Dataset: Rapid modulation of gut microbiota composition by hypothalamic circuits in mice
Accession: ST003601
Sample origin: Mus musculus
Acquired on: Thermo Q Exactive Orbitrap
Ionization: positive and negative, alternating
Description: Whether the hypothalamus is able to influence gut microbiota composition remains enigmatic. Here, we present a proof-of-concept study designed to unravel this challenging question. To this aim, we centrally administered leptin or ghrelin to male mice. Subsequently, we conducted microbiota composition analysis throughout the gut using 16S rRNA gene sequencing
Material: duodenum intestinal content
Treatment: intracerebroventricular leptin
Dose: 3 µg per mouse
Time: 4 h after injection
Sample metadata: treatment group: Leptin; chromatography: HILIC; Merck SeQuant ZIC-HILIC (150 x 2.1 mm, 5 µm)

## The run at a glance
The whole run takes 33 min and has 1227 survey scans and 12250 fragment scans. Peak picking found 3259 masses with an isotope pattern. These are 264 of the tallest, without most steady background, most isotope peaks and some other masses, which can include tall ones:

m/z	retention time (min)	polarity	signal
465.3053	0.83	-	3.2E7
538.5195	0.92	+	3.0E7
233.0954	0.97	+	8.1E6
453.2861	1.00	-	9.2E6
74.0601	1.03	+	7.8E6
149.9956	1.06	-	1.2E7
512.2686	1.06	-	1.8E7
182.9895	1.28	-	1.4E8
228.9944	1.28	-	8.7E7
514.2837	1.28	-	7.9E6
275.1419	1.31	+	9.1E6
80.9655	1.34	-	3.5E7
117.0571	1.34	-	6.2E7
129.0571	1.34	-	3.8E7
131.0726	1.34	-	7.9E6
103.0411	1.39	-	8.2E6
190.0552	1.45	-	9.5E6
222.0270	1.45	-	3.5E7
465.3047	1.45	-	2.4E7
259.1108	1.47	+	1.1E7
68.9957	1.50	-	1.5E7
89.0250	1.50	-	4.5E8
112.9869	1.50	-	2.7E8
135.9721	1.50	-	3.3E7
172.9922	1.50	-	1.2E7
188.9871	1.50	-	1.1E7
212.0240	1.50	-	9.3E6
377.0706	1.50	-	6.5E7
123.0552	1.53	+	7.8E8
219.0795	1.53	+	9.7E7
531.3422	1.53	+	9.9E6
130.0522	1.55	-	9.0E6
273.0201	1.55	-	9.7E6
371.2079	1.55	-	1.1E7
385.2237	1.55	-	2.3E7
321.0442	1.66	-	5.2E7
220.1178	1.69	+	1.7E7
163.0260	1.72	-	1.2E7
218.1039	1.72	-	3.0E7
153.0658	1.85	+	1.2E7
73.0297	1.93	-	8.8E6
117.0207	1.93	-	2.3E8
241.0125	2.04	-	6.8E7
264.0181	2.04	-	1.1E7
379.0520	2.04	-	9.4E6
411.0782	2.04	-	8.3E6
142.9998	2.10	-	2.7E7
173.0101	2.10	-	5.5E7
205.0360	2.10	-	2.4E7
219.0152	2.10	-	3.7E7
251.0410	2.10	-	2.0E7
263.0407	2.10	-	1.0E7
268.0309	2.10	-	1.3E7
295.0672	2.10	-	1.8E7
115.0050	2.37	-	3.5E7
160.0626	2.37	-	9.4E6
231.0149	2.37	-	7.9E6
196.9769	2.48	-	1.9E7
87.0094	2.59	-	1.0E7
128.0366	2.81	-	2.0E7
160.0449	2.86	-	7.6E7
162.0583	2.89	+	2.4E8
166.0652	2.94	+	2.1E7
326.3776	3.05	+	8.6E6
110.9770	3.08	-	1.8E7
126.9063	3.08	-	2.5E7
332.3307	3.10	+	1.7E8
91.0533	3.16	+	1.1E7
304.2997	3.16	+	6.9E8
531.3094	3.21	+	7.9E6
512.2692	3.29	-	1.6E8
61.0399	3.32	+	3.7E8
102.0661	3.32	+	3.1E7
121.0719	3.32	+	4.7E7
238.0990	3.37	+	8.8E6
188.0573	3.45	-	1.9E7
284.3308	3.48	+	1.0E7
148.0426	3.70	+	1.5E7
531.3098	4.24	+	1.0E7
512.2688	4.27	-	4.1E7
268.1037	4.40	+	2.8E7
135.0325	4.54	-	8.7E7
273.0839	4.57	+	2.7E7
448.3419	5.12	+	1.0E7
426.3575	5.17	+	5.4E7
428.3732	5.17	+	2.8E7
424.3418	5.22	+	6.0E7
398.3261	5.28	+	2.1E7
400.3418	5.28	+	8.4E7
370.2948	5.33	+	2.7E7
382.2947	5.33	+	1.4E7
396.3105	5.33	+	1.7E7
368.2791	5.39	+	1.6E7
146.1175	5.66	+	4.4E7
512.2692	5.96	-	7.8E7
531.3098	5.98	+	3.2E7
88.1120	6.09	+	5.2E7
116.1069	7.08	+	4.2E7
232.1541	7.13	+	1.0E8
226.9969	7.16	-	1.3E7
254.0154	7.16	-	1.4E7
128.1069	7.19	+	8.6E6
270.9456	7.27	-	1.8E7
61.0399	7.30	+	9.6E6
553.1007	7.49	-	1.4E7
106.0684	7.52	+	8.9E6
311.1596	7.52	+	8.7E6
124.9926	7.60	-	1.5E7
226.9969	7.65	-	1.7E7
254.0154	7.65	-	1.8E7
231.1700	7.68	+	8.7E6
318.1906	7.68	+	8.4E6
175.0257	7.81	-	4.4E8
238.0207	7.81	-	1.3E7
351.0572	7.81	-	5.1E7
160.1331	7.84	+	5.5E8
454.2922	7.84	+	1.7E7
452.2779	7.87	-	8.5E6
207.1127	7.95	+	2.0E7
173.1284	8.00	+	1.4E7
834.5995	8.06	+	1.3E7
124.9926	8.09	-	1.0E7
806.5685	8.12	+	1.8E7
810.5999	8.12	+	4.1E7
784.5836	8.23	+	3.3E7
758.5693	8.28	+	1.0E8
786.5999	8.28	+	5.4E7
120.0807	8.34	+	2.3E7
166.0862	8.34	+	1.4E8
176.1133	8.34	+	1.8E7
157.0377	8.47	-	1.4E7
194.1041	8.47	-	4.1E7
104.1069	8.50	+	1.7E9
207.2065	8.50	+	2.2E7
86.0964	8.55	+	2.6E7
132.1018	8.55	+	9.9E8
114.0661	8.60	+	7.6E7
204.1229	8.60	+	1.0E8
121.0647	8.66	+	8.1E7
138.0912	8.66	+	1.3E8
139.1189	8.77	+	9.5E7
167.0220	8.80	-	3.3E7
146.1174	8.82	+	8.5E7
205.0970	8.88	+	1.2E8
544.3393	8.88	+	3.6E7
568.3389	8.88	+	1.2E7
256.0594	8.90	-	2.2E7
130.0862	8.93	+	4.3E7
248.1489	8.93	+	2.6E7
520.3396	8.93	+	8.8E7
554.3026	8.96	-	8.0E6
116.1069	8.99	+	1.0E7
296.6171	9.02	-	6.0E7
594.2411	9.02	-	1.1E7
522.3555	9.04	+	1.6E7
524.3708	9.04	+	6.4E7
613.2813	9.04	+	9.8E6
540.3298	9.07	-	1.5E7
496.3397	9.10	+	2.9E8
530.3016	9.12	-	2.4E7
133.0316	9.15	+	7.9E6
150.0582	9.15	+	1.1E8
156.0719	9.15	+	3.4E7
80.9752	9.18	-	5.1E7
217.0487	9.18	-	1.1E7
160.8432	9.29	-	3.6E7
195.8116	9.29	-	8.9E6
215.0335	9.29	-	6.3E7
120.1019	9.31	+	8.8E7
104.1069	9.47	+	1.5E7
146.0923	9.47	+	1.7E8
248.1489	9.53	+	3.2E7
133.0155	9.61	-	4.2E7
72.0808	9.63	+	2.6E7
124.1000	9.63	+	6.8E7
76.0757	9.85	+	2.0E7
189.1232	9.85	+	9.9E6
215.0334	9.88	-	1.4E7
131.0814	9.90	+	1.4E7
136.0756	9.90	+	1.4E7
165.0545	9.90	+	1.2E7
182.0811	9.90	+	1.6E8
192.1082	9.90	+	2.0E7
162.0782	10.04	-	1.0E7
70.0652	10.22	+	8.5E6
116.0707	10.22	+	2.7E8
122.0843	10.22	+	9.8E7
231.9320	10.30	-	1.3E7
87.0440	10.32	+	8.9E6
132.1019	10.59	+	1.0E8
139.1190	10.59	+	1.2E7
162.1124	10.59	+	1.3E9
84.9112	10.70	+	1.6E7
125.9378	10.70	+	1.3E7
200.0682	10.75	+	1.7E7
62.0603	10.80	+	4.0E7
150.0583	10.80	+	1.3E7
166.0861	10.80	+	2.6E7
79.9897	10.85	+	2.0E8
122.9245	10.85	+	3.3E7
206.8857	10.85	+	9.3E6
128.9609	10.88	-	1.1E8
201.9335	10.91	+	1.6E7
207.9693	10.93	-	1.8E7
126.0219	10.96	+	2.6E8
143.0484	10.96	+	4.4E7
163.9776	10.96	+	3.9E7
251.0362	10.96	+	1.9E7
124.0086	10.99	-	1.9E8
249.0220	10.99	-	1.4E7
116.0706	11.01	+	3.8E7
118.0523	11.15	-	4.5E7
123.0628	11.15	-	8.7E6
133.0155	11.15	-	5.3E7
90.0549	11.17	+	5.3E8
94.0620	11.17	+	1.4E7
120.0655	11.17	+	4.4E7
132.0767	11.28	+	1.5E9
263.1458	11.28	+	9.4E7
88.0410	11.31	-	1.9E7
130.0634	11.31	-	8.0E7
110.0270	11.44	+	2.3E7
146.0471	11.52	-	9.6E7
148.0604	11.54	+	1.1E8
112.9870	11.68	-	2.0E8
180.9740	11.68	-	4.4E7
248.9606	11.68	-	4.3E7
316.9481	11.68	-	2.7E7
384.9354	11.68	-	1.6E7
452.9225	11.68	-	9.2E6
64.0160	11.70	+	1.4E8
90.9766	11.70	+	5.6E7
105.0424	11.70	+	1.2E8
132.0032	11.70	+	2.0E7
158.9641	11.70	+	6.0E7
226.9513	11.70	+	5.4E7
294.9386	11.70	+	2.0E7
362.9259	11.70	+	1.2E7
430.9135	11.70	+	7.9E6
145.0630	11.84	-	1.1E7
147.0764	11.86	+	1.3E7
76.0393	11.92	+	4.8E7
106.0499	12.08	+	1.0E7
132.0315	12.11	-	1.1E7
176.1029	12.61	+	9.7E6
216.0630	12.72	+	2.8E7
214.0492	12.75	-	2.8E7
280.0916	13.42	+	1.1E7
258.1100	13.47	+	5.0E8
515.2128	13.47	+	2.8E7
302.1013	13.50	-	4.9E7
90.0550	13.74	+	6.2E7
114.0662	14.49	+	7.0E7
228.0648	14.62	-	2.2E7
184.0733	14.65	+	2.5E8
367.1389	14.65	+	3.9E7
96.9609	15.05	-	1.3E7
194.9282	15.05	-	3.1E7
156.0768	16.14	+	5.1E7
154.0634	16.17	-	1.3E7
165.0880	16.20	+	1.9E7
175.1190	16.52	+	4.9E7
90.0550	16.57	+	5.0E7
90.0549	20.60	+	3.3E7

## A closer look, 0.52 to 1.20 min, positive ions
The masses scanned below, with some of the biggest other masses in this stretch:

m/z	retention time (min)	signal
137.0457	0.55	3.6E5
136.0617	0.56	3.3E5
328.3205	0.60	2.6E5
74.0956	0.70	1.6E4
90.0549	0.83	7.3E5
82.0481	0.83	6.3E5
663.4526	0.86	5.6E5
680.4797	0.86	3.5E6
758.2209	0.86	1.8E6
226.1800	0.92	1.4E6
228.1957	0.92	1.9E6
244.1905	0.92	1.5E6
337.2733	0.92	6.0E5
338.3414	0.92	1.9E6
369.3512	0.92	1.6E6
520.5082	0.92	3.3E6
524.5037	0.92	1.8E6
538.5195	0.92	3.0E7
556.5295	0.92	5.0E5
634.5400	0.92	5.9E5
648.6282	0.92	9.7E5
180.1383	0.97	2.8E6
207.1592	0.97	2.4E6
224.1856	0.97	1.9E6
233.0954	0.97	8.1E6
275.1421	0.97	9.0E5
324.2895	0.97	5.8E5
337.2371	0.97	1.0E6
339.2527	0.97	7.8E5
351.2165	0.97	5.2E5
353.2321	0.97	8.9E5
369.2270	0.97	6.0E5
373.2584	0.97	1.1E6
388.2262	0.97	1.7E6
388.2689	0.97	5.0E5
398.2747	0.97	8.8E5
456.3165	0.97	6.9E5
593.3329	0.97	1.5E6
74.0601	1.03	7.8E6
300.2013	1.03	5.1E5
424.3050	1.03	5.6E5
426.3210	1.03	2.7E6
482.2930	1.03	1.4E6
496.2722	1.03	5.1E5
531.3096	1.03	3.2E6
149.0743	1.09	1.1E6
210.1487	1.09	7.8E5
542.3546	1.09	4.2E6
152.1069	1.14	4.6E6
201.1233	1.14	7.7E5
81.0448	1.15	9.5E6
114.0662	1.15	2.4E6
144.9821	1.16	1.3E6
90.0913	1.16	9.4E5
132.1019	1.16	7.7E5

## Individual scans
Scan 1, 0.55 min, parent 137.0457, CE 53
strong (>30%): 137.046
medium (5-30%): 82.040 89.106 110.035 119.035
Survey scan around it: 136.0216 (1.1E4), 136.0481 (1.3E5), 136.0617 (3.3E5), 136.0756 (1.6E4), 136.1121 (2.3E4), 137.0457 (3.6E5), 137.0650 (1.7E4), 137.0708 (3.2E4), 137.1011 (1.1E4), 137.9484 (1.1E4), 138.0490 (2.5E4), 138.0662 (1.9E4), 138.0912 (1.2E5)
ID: Likely formula C5H4N4O ([M+H]+, ion C5H5N4O+).
Structure candidates for C5H4N4O [M+H]+, most likely first: Allopurinol, Oc1ncnc2n[nH]cc12 (0.27); Hypoxanthine, Oc1ncnc2nc[nH]c12 (0.08); 3,4-dihydroimidazo[4,5-b]pyrazin-5-one, O=c1cnc2nc[nH]c2[nH]1 (0.06); something else (0.59)
Fragment ions: 137.046: C5H5N4O+ (precursor); 119.035: C5H3N4+; 110.035: C4H4N3O+; 82.040: C3H4N3+

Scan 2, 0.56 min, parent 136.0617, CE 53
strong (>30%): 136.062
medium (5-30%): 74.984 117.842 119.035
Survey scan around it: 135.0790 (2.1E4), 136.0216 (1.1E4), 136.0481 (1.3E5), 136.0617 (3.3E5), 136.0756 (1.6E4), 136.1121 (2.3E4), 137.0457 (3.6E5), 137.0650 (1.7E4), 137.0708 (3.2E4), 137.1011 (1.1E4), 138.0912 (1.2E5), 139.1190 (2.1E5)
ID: Composition C5H6N5+; not identified further.
Fragment ions: 136.062: C5H6N5+ (precursor); 119.035: C5H3N4+

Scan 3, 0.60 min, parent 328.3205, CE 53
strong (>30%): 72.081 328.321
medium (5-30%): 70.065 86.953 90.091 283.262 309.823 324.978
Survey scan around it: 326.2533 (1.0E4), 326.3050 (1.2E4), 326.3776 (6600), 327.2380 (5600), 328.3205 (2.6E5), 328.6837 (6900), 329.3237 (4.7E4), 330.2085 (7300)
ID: Likely formula C20H41NO2 ([M+H]+, ion C20H42NO2+). Likely class: Fatty Acyls.
Structure candidates for C20H41NO2 [M+H]+, most likely first: 2-(dimethylamino)ethyl hexadecanoate, CCCCCCCCCCCCCCCC(=O)OCCN(C)C (0.16); 1-(dimethylamino)ethyl hexadecanoate, CCCCCCCCCCCCCCCC(=O)OC(C)N(C)C (0.09); something else (0.75)
Fragment ions: 328.321: C20H42NO2+ (precursor); 90.091: C4H12NO+; 72.081: C4H10N+; 70.065: C4H8N+

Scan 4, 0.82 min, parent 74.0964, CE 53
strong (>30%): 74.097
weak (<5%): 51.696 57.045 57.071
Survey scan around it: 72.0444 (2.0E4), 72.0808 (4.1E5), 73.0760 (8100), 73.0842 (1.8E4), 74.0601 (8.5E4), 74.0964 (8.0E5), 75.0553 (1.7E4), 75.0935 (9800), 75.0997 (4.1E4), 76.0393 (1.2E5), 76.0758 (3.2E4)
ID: Composition C4H12N+; not identified further. A better scan would help confirm this.

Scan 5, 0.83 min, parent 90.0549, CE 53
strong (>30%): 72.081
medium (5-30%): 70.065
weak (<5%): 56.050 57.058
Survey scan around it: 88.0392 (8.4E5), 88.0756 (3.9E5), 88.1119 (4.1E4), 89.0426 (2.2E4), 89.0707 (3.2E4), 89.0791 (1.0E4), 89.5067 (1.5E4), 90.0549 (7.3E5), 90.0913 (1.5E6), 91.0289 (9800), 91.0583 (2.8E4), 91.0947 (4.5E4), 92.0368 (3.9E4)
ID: Composition C3H8NO2+; not identified further. Much of the strong signal is not assigned to this ion. The spectrum may be mixed.

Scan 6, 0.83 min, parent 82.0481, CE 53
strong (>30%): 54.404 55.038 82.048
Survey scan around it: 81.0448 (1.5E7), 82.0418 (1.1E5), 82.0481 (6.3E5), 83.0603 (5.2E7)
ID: Composition C4H5N2+; not identified further. What was isolated is the M+1 isotope of that ion.

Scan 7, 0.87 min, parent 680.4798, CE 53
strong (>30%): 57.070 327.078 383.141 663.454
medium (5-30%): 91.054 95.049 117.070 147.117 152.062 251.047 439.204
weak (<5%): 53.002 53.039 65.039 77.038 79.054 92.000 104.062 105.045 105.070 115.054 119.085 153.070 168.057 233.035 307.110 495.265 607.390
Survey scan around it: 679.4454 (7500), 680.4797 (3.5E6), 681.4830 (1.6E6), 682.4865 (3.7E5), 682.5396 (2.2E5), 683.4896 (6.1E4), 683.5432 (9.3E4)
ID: [M+NH4]+ of C42H63O4P; probably Tris(2,4-di-tert-butylphenyl)phosphate, CC(C)(C)c1ccc(OP(=O)(Oc2ccc(C(C)(C)C)cc2C(C)(C)C)Oc2ccc(C(C)(C)C)cc2C(C)(C)C)c(C(C)(C)C)c1 or a near isomer. Likely class: Organic phosphoric acids and derivatives.
Structure candidates for C42H63O4P [M+NH4]+, most likely first: Tris(2,4-di-tert-butylphenyl)phosphate, CC(C)(C)c1ccc(OP(=O)(Oc2ccc(C(C)(C)C)cc2C(C)(C)C)Oc2ccc(C(C)(C)C)cc2C(C)(C)C)c(C(C)(C)C)c1 (0.34); tris(3,5-ditert-butylphenyl) phosphate, CC(C)(C)c1cc(OP(=O)(Oc2cc(C(C)(C)C)cc(C(C)(C)C)c2)Oc2cc(C(C)(C)C)cc(C(C)(C)C)c2)cc(C(C)(C)C)c1 (0.06); tris[4-(2,4,4-trimethylpentan-2-yl)phenyl] phosphate, CC(C)(C)CC(C)(C)c1ccc(OP(=O)(Oc2ccc(C(C)(C)CC(C)(C)C)cc2)Oc2ccc(C(C)(C)CC(C)(C)C)cc2)cc1 (0.05); tris(3,4-ditert-butylphenyl) phosphate, CC(C)(C)c1ccc(OP(=O)(Oc2ccc(C(C)(C)C)c(C(C)(C)C)c2)Oc2ccc(C(C)(C)C)c(C(C)(C)C)c2)cc1C(C)(C)C (0.03); something else (0.52)
Fragment ions: 663.454: C42H64O4P+; 495.265: C30H40O4P+; 439.204: C26H32O4P+; 383.141: C22H24O4P+; 327.078: C18H16O4P+; 251.047: C12H12O4P+; 147.117: C11H15+; 117.070: C9H9+; 105.070: C8H9+; 95.049: C6H7O+; 91.054: C7H7+; 65.039: C5H5+; 57.070: C4H9+

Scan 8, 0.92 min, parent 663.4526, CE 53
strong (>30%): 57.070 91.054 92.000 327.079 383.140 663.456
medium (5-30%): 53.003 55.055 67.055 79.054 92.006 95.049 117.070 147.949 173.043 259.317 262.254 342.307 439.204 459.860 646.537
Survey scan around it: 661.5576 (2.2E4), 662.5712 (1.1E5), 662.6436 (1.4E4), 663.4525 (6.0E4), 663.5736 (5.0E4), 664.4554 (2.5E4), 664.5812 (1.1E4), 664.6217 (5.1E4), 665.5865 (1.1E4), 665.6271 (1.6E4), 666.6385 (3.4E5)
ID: Elutes with scan 7, and together they fit one molecule, C42H63O4P, as [M+NH4]+ there and [M+H]+ here. So this ion is probably C42H64O4P+.
Structure candidates for C42H63O4P [M+H]+, most likely first: Tris(2,4-di-tert-butylphenyl)phosphate, CC(C)(C)c1ccc(OP(=O)(Oc2ccc(C(C)(C)C)cc2C(C)(C)C)Oc2ccc(C(C)(C)C)cc2C(C)(C)C)c(C(C)(C)C)c1 (0.20); tris(3,4-ditert-butylphenyl) phosphate, CC(C)(C)c1ccc(OP(=O)(Oc2ccc(C(C)(C)C)c(C(C)(C)C)c2)Oc2ccc(C(C)(C)C)c(C(C)(C)C)c2)cc1C(C)(C)C (0.03); tris[4-(2,4,4-trimethylpentan-2-yl)phenyl] phosphate, CC(C)(C)CC(C)(C)c1ccc(OP(=O)(Oc2ccc(C(C)(C)CC(C)(C)C)cc2)Oc2ccc(C(C)(C)CC(C)(C)C)cc2)cc1 (0.03); something else (0.74)
Fragment ions: 663.456: C42H64O4P+ (precursor); 439.204: C26H32O4P+; 383.140: C22H24O4P+; 327.079: C18H16O4P+; 117.070: C9H9+; 95.049: C6H7O+; 91.054: C7H7+; 79.054: C6H7+; 67.055: C5H7+; 57.070: C4H9+; 55.055: C4H7+; 53.003: C3HO+

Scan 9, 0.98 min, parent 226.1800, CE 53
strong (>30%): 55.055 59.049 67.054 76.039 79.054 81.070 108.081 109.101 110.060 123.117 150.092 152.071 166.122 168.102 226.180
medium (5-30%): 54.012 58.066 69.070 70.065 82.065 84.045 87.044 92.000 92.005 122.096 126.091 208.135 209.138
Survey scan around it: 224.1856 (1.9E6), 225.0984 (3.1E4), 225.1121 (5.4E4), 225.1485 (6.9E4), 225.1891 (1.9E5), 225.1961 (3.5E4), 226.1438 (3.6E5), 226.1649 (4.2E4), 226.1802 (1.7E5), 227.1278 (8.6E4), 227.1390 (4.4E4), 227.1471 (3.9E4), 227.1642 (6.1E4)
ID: Likely formula C13H23NO2 ([M+H]+, ion C13H24NO2+). The spectrum may be mixed.
Fragment ions: 226.180: C13H24NO2+ (precursor); 168.102: C9H14NO2+; 166.122: C10H16NO+; 126.091: C7H12NO+; 123.117: C9H15+; 122.096: C8H12N+; 110.060: C6H8NO+; 109.101: C8H13+; 108.081: C7H10N+; 87.044: C4H7O2+; 84.045: C4H6NO+; 82.065: C5H8N+; 81.070: C6H9+; 79.054: C6H7+; 76.039: C2H6NO2+; 70.065: C4H8N+; 69.070: C5H9+; 67.054: C5H7+; 59.049: C3H7O+; 58.066: C3H8N+; 55.055: C4H7+

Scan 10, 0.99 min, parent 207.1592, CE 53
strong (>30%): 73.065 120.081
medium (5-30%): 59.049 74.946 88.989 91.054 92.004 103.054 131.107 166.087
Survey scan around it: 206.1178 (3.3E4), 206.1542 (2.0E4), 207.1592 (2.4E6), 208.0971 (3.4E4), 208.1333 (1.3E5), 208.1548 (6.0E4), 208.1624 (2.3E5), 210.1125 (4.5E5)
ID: Fragments with one fitting formula: 131.107 C7H15O2+, 120.081 C8H10N+, 73.065 C4H9O+, 59.049 C3H7O+. Commonly read as 120.081 (phenylalanine immonium), though other structures fit. No confident formula. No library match.

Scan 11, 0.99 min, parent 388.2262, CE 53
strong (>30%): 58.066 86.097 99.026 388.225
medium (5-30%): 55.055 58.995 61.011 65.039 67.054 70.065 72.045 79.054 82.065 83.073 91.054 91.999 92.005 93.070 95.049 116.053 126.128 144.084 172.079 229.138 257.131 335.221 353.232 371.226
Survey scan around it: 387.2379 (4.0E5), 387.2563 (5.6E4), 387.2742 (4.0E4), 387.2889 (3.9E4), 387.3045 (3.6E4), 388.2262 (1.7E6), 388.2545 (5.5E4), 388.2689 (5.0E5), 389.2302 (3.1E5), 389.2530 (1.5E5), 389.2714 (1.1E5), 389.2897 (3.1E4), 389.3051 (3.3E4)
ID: Ranked ion formulas (unconfirmed): C18H34N3O4S+, score 0.74. Top candidate: [M+H]+ of C18H33N3O4S. Under C18H34N3O4S+: fragment formulas: 257.131 C12H21N2O2S+, 229.138 C11H21N2OS+, 172.079 C8H14NOS+, 144.084 C7H14NS+, 126.128 C8H16N+, 116.053 C5H10NS+, 99.026 C5H7S+, 95.049 C6H7O+, 93.070 C7H9+, 91.054 C7H7+, 86.097 C5H12N+, 82.065 C5H8N+, 79.054 C6H7+, 72.045 C3H6NO+, 70.065 C4H8N+, 67.054 C5H7+, 65.039 C5H5+, 61.011 C2H5S+, 58.995 C2H3S+, 58.066 C3H8N+, 55.055 C4H7+. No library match.

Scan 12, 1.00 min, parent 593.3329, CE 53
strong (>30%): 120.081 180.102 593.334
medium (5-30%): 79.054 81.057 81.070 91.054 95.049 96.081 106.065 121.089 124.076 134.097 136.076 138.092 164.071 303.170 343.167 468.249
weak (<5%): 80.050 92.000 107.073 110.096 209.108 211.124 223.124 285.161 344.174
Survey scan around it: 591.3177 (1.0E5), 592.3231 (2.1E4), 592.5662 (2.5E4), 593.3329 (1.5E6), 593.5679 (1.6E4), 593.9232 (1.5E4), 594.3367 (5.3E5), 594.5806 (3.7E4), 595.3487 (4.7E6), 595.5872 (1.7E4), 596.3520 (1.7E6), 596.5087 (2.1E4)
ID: [M+H]+ of C33H44N4O6; best candidate, uncertain: Urobilinogen, CCC1=C(C)C(Cc2[nH]c(Cc3[nH]c(CC4NC(=O)C(C)=C4CC)c(C)c3CCC(=O)O)c(CCC(=O)O)c2C)NC1=O. Likely class: Tetrapyrroles and derivatives.
Structure candidates for C33H44N4O6 [M+H]+, most likely first: Urobilinogen, CCC1=C(C)C(Cc2[nH]c(Cc3[nH]c(CC4NC(=O)C(C)=C4CC)c(C)c3CCC(=O)O)c(CCC(=O)O)c2C)NC1=O (0.52); CCC1=C(C)C(Cc2[nH]c(Cc3[nH]c(CC4NC(=O)C(CC)=C4C)c(C)c3CCC(=O)O)c(CCC(=O)O)c2C)NC1=O (0.07); something else (0.41)
Fragment ions: 593.334: C33H45N4O6+ (precursor); 468.249: C26H34N3O5+; 303.170: C17H23N2O3+; 223.124: C15H15N2+; 180.102: C10H14NO2+; 164.071: C9H10NO2+; 138.092: C8H12NO+; 136.076: C8H10NO+; 134.097: C9H12N+; 124.076: C7H10NO+; 121.089: C8H11N+•; 120.081: C8H10N+; 110.096: C7H12N+; 106.065: C7H8N+; 96.081: C6H10N+; 95.049: C6H7O+; 91.054: C7H7+; 81.070: C6H9+; 80.050: C5H6N+; 79.054: C6H7+

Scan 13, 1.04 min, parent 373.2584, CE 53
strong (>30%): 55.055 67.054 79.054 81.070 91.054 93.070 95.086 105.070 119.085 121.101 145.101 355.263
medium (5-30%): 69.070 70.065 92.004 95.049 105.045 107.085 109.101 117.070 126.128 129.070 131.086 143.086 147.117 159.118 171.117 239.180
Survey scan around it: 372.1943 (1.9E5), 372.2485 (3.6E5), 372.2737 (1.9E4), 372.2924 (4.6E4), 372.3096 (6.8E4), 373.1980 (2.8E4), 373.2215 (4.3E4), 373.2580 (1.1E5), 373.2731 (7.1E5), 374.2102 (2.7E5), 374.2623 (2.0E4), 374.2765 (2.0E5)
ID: Fragments with one fitting formula: 171.117 C13H15+, 147.117 C11H15+, 145.101 C11H13+, 143.086 C11H11+, 131.086 C10H11+, 129.070 C10H9+, 121.101 C9H13+, 119.085 C9H11+, 117.070 C9H9+, 109.101 C8H13+, 107.085 C8H11+, 105.070 C8H9+, 105.045 C6H5N2+, 95.086 C7H11+, 95.049 C6H7O+, 93.070 C7H9+, 91.054 C7H7+, 81.070 C6H9+, 79.054 C6H7+, 70.065 C4H8N+, 69.070 C5H9+, 67.054 C5H7+, 55.055 C4H7+. Commonly read as 91.054 (benzyl or tropylium), 70.065 (proline immonium), though other structures fit. No confident formula. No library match. The spectrum may be mixed.

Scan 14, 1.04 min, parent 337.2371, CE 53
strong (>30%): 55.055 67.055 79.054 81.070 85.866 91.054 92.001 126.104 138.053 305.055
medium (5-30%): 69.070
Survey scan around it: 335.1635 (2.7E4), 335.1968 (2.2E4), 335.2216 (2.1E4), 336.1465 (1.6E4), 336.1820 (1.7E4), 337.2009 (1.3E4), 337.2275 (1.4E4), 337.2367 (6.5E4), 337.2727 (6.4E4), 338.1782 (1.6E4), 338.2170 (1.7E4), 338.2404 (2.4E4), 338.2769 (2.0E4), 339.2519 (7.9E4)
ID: Likely formula C20H32O4 ([M+H]+, ion C20H33O4+). The spectrum may be mixed.
Structure candidates for C20H32O4 [M+H]+, most likely first: Prostaglandin A1, CCCCCC(O)C=CC1C=CC(=O)C1CCCCCCC(=O)O (0.10); something else (0.90)
Fragment ions: 91.054: C7H7+; 81.070: C6H9+; 79.054: C6H7+; 69.070: C5H9+; 67.055: C5H7+; 55.055: C4H7+

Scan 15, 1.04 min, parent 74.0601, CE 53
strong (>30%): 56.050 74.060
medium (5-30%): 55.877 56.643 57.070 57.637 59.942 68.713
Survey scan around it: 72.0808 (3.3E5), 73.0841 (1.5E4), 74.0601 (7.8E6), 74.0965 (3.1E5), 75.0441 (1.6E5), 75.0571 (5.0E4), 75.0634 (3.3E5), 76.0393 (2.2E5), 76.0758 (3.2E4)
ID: Likely formula C3H7NO ([M+H]+, ion C3H8NO+).
Structure candidates for C3H7NO [M+H]+, most likely first: Acetone oxime, CC(C)=NO (0.26); 2-aminoprop-2-en-1-ol, C=C(N)CO (0.04); 2-methylaziridin-2-ol, CC1(O)CN1 (0.03); something else (0.67)
Fragment ions: 74.060: C3H8NO+ (precursor); 56.050: C3H6N+

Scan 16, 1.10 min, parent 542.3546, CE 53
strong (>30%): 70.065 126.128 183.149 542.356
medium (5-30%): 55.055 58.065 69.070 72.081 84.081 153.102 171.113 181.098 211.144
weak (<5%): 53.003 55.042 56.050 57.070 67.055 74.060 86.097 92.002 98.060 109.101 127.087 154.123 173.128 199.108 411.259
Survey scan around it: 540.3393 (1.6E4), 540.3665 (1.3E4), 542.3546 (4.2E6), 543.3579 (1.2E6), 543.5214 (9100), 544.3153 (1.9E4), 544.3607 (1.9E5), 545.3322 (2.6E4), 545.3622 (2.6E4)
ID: Likely formula C26H47N5O7 ([M+H]+, ion C26H48N5O7+).
Fragment ions: 542.356: C26H48N5O7+ (precursor); 211.144: C11H19N2O2+; 183.149: C10H19N2O+; 181.098: C9H13N2O2+; 171.113: C8H15N2O2+; 153.102: C8H13N2O+; 126.128: C8H16N+; 98.060: C5H8NO+; 86.097: C5H12N+; 84.081: C5H10N+; 72.081: C4H10N+; 70.065: C4H8N+; 69.070: C5H9+; 58.065: C3H8N+; 55.055: C4H7+

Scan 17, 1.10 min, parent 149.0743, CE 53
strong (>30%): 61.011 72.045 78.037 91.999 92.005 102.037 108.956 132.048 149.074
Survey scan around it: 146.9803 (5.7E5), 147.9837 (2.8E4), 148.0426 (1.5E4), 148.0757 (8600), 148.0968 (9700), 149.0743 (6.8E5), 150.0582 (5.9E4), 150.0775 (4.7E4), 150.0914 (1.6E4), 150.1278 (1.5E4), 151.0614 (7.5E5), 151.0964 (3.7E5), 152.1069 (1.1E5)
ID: Composition C5H13N2OS+; not identified further. Likely class: Carboxylic acids and derivatives.
Fragment ions: 149.074: C5H13N2OS+ (precursor); 132.048: C5H10NOS+; 102.037: C4H8NS+; 78.037: C2H8NS+; 72.045: C3H6NO+; 61.011: C2H5S+

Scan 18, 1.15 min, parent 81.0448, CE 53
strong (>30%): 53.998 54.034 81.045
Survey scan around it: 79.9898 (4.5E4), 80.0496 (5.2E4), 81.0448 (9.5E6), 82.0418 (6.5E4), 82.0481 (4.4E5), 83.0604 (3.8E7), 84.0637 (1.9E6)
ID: Likely formula C4H4N2 ([M+H]+, ion C4H5N2+).
Structure candidates for C4H4N2 [M+H]+, most likely first: Pyrimidine, c1cncnc1 (0.29); Pyridazine, c1ccnnc1 (0.07); Pyrazine, c1cnccn1 (0.07); something else (0.57)
Fragment ions: 81.045: C4H5N2+ (precursor); 54.034: C3H4N+

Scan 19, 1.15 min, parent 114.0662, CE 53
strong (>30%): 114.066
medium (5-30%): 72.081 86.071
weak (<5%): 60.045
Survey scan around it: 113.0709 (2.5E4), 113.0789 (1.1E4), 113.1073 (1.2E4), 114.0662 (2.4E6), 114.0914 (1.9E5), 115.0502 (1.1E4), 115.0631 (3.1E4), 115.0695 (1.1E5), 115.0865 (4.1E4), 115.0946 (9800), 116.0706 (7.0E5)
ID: Likely formula C4H7N3O ([M+H]+, ion C4H8N3O+).
Structure candidates for C4H7N3O [M+H]+, most likely first: Creatinine, CN1CC(=O)NC1=N (0.27); something else (0.73)
Fragment ions: 114.066: C4H8N3O+ (precursor); 86.071: C3H8N3+; 60.045: C2H6NO+

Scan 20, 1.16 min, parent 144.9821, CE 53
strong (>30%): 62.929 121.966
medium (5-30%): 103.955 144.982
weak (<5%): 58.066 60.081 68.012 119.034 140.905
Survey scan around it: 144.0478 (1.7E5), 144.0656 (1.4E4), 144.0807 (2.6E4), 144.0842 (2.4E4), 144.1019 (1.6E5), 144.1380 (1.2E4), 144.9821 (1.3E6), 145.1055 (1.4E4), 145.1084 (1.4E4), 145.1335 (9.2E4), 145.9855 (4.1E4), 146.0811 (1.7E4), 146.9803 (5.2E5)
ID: Reads as inorganic or metal-containing ion.

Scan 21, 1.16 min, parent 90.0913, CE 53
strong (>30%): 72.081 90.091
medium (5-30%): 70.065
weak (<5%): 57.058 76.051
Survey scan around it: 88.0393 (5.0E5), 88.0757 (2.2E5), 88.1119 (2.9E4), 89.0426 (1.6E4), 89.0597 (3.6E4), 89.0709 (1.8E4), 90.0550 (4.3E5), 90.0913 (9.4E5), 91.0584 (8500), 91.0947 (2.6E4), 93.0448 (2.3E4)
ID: Likely Dimethylethanolamine, CN(C)CCO (C4H11NO, [M+H]+). Likely class: Organonitrogen compounds.
Structure candidates for C4H11NO [M+H]+, most likely first: Dimethylethanolamine, CN(C)CCO (0.77); something else (0.23)
Fragment ions: 90.091: C4H12NO+ (precursor); 72.081: C4H10N+

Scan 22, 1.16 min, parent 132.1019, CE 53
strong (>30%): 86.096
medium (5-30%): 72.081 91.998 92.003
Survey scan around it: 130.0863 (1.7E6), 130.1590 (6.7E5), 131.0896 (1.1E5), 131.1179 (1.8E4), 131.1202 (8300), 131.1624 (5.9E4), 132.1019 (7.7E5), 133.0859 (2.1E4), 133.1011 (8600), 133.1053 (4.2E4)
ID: Likely formula C6H13NO2 ([M+H]+, ion C6H14NO2+). Likely class: Carboxylic acids and derivatives.
Structure candidates for C6H13NO2 [M+H]+, most likely first: Isoleucine, CCC(C)C(N)C(=O)O (0.27); Leucine, CC(C)CC(N)C(=O)O (0.06); something else (0.67)
Fragment ions: 86.096: C5H12N+; 72.081: C4H10N+

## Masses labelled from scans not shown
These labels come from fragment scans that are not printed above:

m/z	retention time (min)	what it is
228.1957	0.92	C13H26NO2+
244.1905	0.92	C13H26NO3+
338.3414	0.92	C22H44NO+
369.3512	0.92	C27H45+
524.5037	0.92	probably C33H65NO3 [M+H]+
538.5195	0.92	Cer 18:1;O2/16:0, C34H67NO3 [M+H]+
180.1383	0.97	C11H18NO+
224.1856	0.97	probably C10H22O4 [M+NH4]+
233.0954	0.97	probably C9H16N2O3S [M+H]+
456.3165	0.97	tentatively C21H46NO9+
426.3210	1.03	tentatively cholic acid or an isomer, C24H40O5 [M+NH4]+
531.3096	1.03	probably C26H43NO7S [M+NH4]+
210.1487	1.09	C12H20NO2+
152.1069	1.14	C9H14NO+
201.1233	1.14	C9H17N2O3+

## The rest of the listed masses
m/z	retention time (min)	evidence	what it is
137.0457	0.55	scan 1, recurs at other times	probably C5H4N4O [M+H]+ (perhaps background, or a peak's tail)
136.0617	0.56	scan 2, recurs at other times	C5H6N5+ (perhaps background, or a peak's tail)
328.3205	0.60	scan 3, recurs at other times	probably C20H41NO2 [M+H]+ (perhaps background, or a peak's tail)
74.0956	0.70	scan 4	probably C4H12N+
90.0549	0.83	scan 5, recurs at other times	probably C3H8NO2+ (the spectrum may be mixed) (perhaps background, or a peak's tail)
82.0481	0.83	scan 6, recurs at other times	perhaps an isotope peak of C4H5N2+ (perhaps background, or a peak's tail)
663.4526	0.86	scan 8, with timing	probably [M+H]+ of the molecule that gives 680.4797 (likely Tris(2,4-di-tert-butylphenyl)phosphate or an isomer), usually a lab contaminant
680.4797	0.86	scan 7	likely Tris(2,4-di-tert-butylphenyl)phosphate or an isomer, C42H63O4P [M+NH4]+, usually a lab contaminant
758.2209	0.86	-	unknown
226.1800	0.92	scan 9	probably C13H23NO2 [M+H]+ (the spectrum may be mixed)
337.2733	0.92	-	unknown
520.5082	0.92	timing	probably [M+H-H2O]+ of the molecule that gives 538.5195 (Cer 18:1;O2/16:0)
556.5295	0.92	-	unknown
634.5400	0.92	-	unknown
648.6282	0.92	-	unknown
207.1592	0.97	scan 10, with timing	probably [M+H]+ of the molecule that gives 224.1856 (C10H22O4)
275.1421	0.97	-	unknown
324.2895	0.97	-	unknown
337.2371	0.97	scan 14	probably C20H32O4 [M+H]+ (the spectrum may be mixed)
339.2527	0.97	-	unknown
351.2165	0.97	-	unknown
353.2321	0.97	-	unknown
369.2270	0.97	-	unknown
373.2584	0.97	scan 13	unknown
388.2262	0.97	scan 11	unknown
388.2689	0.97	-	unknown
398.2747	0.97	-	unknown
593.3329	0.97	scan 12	tentatively Urobilinogen, C33H44N4O6 [M+H]+
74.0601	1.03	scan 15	probably C3H7NO [M+H]+
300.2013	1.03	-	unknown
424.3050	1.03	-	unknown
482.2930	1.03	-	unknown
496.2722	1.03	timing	probably [M+H-H2O]+ of the molecule that gives 531.3096 (C26H43NO7S)
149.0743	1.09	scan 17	C5H13N2OS+
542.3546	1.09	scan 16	probably C26H47N5O7 [M+H]+
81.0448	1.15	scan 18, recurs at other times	probably C4H4N2 [M+H]+ (perhaps background, or a peak's tail)
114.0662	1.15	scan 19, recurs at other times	probably C4H7N3O [M+H]+ (perhaps background, or a peak's tail)
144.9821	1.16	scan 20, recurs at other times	probably an inorganic or metal-containing ion (perhaps background, or a peak's tail)
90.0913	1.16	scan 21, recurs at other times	likely Dimethylethanolamine, C4H11NO [M+H]+ (perhaps background, or a peak's tail)
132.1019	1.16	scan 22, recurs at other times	probably C6H13NO2 [M+H]+ (perhaps background, or a peak's tail)

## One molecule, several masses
- At 0.86 min, 2 masses probably come from one molecule, likely Tris(2,4-di-tert-butylphenyl)phosphate or an isomer (C42H63O4P), usually a lab contaminant: 680.4797 [M+NH4]+ and 663.4526 [M+H]+.
- At 0.92 min, 2 masses probably come from one molecule, Cer 18:1;O2/16:0 (C34H67NO3): 538.5195 [M+H]+ and 520.5082 [M+H-H2O]+.
- At 0.97 min, 2 masses probably come from one molecule, C10H22O4: 224.1856 [M+NH4]+ and 207.1592 [M+H]+.
- At 1.03 min, 2 masses probably come from one molecule, C26H43NO7S: 531.3096 [M+NH4]+ and 496.2722 [M+H-H2O]+.